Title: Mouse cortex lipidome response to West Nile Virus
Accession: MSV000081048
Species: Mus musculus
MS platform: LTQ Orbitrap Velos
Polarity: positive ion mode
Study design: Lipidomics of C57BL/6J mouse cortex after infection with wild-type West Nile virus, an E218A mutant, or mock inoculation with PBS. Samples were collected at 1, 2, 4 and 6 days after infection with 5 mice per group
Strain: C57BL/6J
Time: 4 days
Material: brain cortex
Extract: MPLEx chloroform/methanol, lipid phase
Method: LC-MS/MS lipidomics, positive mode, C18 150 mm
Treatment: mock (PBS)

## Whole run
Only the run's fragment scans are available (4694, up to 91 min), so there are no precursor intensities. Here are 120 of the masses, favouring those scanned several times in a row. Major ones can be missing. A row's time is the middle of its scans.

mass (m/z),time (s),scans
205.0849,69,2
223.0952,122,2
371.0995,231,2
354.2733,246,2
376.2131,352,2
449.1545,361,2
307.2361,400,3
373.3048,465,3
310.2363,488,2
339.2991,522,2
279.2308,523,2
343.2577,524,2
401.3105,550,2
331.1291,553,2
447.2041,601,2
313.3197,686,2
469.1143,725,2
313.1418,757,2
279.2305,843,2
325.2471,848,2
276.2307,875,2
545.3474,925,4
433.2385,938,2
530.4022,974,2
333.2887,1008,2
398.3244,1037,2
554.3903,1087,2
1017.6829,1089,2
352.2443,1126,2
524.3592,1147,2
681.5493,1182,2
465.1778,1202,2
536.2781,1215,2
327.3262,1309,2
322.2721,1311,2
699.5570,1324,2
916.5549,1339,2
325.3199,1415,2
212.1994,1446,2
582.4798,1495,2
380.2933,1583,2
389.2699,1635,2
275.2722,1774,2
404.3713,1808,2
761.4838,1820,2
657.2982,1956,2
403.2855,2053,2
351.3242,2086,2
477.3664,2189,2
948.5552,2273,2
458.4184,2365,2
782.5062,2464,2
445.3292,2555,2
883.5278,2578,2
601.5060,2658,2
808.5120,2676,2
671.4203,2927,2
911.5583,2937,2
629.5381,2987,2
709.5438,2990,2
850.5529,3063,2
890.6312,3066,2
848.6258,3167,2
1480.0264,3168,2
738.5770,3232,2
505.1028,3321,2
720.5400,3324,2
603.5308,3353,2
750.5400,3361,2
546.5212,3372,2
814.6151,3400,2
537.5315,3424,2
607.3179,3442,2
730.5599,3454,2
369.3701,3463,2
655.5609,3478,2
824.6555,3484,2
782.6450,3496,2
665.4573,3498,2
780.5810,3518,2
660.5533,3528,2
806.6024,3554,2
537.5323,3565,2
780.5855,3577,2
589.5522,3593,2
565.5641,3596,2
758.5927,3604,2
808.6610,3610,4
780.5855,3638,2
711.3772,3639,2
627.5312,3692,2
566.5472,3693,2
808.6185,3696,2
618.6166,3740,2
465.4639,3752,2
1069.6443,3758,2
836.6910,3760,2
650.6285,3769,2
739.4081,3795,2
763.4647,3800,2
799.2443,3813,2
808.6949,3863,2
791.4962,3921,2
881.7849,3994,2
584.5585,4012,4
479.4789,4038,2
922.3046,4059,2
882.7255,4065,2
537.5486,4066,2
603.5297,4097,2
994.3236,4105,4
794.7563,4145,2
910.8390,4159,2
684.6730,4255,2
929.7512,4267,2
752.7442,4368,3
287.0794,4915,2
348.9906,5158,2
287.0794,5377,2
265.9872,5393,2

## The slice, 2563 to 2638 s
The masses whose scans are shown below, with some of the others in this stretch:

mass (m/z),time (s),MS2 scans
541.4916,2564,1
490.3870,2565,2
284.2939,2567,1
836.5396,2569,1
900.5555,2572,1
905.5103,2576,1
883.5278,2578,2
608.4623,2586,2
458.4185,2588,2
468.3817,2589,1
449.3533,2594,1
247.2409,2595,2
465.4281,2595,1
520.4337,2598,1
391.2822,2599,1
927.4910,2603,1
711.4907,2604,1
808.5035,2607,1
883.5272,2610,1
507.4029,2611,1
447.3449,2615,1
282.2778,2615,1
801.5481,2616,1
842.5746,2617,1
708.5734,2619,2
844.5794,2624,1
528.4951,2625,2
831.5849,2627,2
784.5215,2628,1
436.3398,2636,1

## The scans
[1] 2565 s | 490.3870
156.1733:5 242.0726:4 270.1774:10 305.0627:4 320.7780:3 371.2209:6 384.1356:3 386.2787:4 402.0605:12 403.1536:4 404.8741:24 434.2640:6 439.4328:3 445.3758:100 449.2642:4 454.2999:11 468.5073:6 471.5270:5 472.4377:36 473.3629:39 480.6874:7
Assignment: Best ion formula, uncertain: C30H52NO4+. Some main peaks are unassigned, so the spectrum may be mixed.

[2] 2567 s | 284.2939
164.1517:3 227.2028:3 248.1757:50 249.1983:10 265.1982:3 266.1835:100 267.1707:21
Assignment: Best ion formula, uncertain: C18H38NO+. Some main peaks are unassigned, so the spectrum may be mixed.

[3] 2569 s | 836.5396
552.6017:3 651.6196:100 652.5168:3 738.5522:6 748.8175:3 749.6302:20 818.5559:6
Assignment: Best ion formula, uncertain: C46H79NO10P+. A better scan would help confirm this. Some main peaks are unassigned, so the spectrum may be mixed.

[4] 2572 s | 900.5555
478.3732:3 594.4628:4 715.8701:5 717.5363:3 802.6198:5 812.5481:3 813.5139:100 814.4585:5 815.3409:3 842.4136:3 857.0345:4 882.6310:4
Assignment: Best ion formula, uncertain: C47H83NO13P+. This ion alone may not settle the call.

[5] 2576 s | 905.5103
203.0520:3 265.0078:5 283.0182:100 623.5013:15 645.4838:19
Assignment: [M+Na]+ of PI 38:6, C47H79O13P. Estimated probability 0.98.
Peak assignments:
- 265.0078: C6H11NaO8P+
- 283.0182: C6H13NaO9P+

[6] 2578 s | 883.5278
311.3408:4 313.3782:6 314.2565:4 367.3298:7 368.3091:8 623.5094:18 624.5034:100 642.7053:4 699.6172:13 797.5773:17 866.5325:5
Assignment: Comes out with scan 5, and the two masses fit one molecule, C47H79O13P, as [M+Na]+ there and [M+H]+ here. A weak lead: PI 38:6, C47H79O13P, [M+H]+. Estimated probability 0.61.
Peak assignments:
- 623.5094: C34H71O9+

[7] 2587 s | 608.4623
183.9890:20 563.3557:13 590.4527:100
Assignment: A weak lead: LPC 24:0, C32H66NO7P, [M+H]+. Estimated probability 0.56.
Peak assignments:
- 590.4527: C32H65NO6P+ (H2O lost)

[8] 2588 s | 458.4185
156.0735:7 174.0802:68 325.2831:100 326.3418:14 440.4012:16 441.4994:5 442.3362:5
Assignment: The ion is C27H56NO4+. A better scan would help confirm this. Some main peaks are unassigned, so the spectrum may be mixed.

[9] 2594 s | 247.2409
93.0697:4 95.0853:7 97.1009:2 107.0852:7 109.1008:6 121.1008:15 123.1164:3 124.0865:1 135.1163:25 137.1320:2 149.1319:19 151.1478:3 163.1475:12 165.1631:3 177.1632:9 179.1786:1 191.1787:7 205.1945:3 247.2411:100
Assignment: The ion is C18H31+. Estimated probability 1.00.
Peak assignments:
- 93.0697: C7H9+
- 95.0853: C7H11+
- 97.1009: C7H13+
- 107.0852: C8H11+
- 109.1008: C8H13+
- 121.1008: C9H13+
- 123.1164: C9H15+
- 135.1163: C10H15+
- 137.1320: C10H17+
- 149.1319: C11H17+ (C7H14 lost)
- 151.1478: C11H19+ (C7H12 lost)
- 163.1475: C12H19+ (C6H12 lost)
- 165.1631: C12H21+ (C6H10 lost)
- 177.1632: C13H21+ (C5H10 lost)
- 179.1786: C13H23+ (C5H8 lost)
- 191.1787: C14H23+ (C4H8 lost)
- 205.1945: C15H25+ (C3H6 lost)
- 247.2411: precursor

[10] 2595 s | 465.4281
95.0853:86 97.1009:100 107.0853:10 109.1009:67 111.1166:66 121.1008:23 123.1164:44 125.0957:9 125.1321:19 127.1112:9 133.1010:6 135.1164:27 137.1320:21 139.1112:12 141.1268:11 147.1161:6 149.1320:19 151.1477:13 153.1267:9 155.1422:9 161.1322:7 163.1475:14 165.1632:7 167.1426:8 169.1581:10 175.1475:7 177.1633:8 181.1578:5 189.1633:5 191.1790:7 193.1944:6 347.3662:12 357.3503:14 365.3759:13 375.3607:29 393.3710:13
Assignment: Best ion formula, uncertain: C30H57O3+. Estimated probability 0.58.
Peak assignments:
- 95.0853: C7H11+
- 97.1009: C7H13+
- 107.0853: C8H11+
- 109.1009: C8H13+
- 111.1166: C8H15+
- 121.1008: C9H13+
- 123.1164: C9H15+
- 125.0957: C8H13O+
- 125.1321: C9H17+
- 127.1112: C8H15O+
- 133.1010: C10H13+
- 135.1164: C10H15+
- 137.1320: C10H17+
- 139.1112: C9H15O+
- 141.1268: C9H17O+
- 147.1161: C11H15+
- 149.1320: C11H17+
- 151.1477: C11H19+
- 153.1267: C10H17O+
- 155.1422: C10H19O+
- 161.1322: C12H17+
- 163.1475: C12H19+
- 165.1632: C12H21+
- 167.1426: C11H19O+
- 169.1581: C11H21O+
- 175.1475: C13H19+
- 177.1633: C13H21+
- 181.1578: C12H21O+
- 189.1633: C14H21+
- 191.1790: C14H23+
- 193.1944: C14H25+
- 347.3662: C25H47+
- 365.3759: C25H49O+
- 375.3607: C26H47O+ (C4H10O2 lost)
- 393.3710: C26H49O2+ (C4H8O lost)

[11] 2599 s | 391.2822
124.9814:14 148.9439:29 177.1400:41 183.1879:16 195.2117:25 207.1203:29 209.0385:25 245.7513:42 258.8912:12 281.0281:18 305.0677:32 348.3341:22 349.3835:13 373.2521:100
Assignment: The ion is C24H39O4+. A better scan would help confirm this.

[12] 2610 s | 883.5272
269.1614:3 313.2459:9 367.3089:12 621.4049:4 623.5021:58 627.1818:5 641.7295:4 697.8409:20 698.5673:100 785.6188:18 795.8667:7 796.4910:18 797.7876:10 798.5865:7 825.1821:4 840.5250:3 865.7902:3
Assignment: Best ion formula, uncertain: C47H80O13P+.

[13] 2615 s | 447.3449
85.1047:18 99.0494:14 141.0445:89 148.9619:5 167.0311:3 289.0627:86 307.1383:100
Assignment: Best ion formula, uncertain: C28H47O4+. A better scan would help confirm this. Some main peaks are unassigned, so the spectrum may be mixed.

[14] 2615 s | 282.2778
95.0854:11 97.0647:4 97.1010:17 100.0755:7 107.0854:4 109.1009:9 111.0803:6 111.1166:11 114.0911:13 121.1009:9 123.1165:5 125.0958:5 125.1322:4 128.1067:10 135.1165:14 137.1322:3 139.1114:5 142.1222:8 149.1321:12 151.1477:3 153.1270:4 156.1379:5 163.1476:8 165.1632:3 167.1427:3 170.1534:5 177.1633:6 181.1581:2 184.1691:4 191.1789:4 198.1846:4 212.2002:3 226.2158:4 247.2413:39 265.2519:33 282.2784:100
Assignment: A weak lead: FA 18:1 amide, C18H35NO, [M+H]+. Estimated probability 0.53.
Peak assignments:
- 95.0854: C7H11+
- 97.0647: C6H9O+
- 97.1010: C7H13+
- 100.0755: C5H10NO+
- 107.0854: C8H11+
- 109.1009: C8H13+
- 111.0803: C7H11O+
- 111.1166: C8H15+
- 114.0911: C6H12NO+
- 121.1009: C9H13+
- 123.1165: C9H15+
- 125.0958: C8H13O+
- 125.1322: C9H17+
- 128.1067: C7H14NO+
- 135.1165: C10H15+
- 137.1322: C10H17+
- 139.1114: C9H15O+
- 142.1222: C8H16NO+
- 149.1321: C11H17+
- 151.1477: C11H19+
- 153.1270: C10H17O+
- 156.1379: C9H18NO+
- 165.1632: C12H21+
- 167.1427: C11H19O+
- 170.1534: C10H20NO+
- 181.1581: C12H21O+
- 184.1691: C11H22NO+ (C7H14 lost)
- 198.1846: C12H24NO+ (C6H12 lost)
- 212.2002: C13H26NO+ (C5H10 lost)
- 226.2158: C14H28NO+ (C4H8 lost)
- 247.2413: C18H31+ (H2O + NH3 lost)
- 265.2519: C18H33O+ (NH3 lost)
- 282.2784: precursor

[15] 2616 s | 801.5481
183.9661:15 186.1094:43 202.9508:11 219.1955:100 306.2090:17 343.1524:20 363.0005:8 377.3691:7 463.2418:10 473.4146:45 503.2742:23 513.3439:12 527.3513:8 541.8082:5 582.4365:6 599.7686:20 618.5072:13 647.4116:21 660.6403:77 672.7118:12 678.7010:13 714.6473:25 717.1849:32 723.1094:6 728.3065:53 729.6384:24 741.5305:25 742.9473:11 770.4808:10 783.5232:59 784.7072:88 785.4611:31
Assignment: Best ion formula, uncertain: C48H73N4O6+. This ion alone may not settle the call.

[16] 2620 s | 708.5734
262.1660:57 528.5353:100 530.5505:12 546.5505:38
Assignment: The ion is C42H78NO7+. A better scan would help confirm this.

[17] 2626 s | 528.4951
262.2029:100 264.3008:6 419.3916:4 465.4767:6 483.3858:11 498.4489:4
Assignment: The ion is C32H66NO4+. A better scan would help confirm this.

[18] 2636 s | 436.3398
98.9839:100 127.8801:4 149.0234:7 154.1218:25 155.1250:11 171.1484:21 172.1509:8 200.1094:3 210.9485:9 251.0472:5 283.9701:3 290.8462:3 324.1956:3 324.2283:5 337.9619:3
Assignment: The ion is C26H46NO4+. A better scan would help confirm this. Some main peaks are unassigned, so the spectrum may be mixed.

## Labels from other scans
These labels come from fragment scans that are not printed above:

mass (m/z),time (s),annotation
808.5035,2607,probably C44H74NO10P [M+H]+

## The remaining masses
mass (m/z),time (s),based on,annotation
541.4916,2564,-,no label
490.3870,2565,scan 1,tentatively C30H52NO4+ (the spectrum may be mixed)
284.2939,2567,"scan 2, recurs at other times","tentatively C18H38NO+ (the spectrum may be mixed) (perhaps background, or a peak's tail)"
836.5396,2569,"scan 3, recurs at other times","tentatively C46H79NO10P+ (the spectrum may be mixed) (perhaps background, or a peak's tail)"
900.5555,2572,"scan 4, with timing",probably [M+NH4]+ of the molecule that gives 905.5103 (PI 38:6)
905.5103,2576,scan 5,"PI 38:6, C47H79O13P [M+Na]+"
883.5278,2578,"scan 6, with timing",probably [M+H]+ of the molecule that gives 905.5103 (PI 38:6)
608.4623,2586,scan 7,"tentatively LPC 24:0, C32H66NO7P [M+H]+"
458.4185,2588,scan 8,probably C27H56NO4+ (the spectrum may be mixed)
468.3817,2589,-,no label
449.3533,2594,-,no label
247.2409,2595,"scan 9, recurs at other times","C18H31+ (perhaps background, or a peak's tail)"
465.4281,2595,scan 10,tentatively C30H57O3+
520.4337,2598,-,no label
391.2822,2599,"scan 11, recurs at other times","probably C24H39O4+ (perhaps background, or a peak's tail)"
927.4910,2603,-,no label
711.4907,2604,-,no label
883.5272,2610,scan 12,tentatively C47H80O13P+
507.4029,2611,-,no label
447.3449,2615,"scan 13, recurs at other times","tentatively C28H47O4+ (the spectrum may be mixed) (perhaps background, or a peak's tail)"
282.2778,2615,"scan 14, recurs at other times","tentatively FA 18:1 amide, C18H35NO [M+H]+, usually a lab contaminant (perhaps background, or a peak's tail)"
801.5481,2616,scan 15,tentatively C48H73N4O6+
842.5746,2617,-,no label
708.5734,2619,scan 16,probably C42H78NO7+
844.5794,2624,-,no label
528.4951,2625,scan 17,probably C32H66NO4+
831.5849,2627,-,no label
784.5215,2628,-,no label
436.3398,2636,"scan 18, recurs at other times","probably C26H46NO4+ (the spectrum may be mixed) (perhaps background, or a peak's tail)"

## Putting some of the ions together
- At 2576 s, 3 masses probably come from one molecule, PI 38:6 (C47H79O13P): 905.5103 [M+Na]+, 883.5278 [M+H]+ and 900.5555 [M+NH4]+.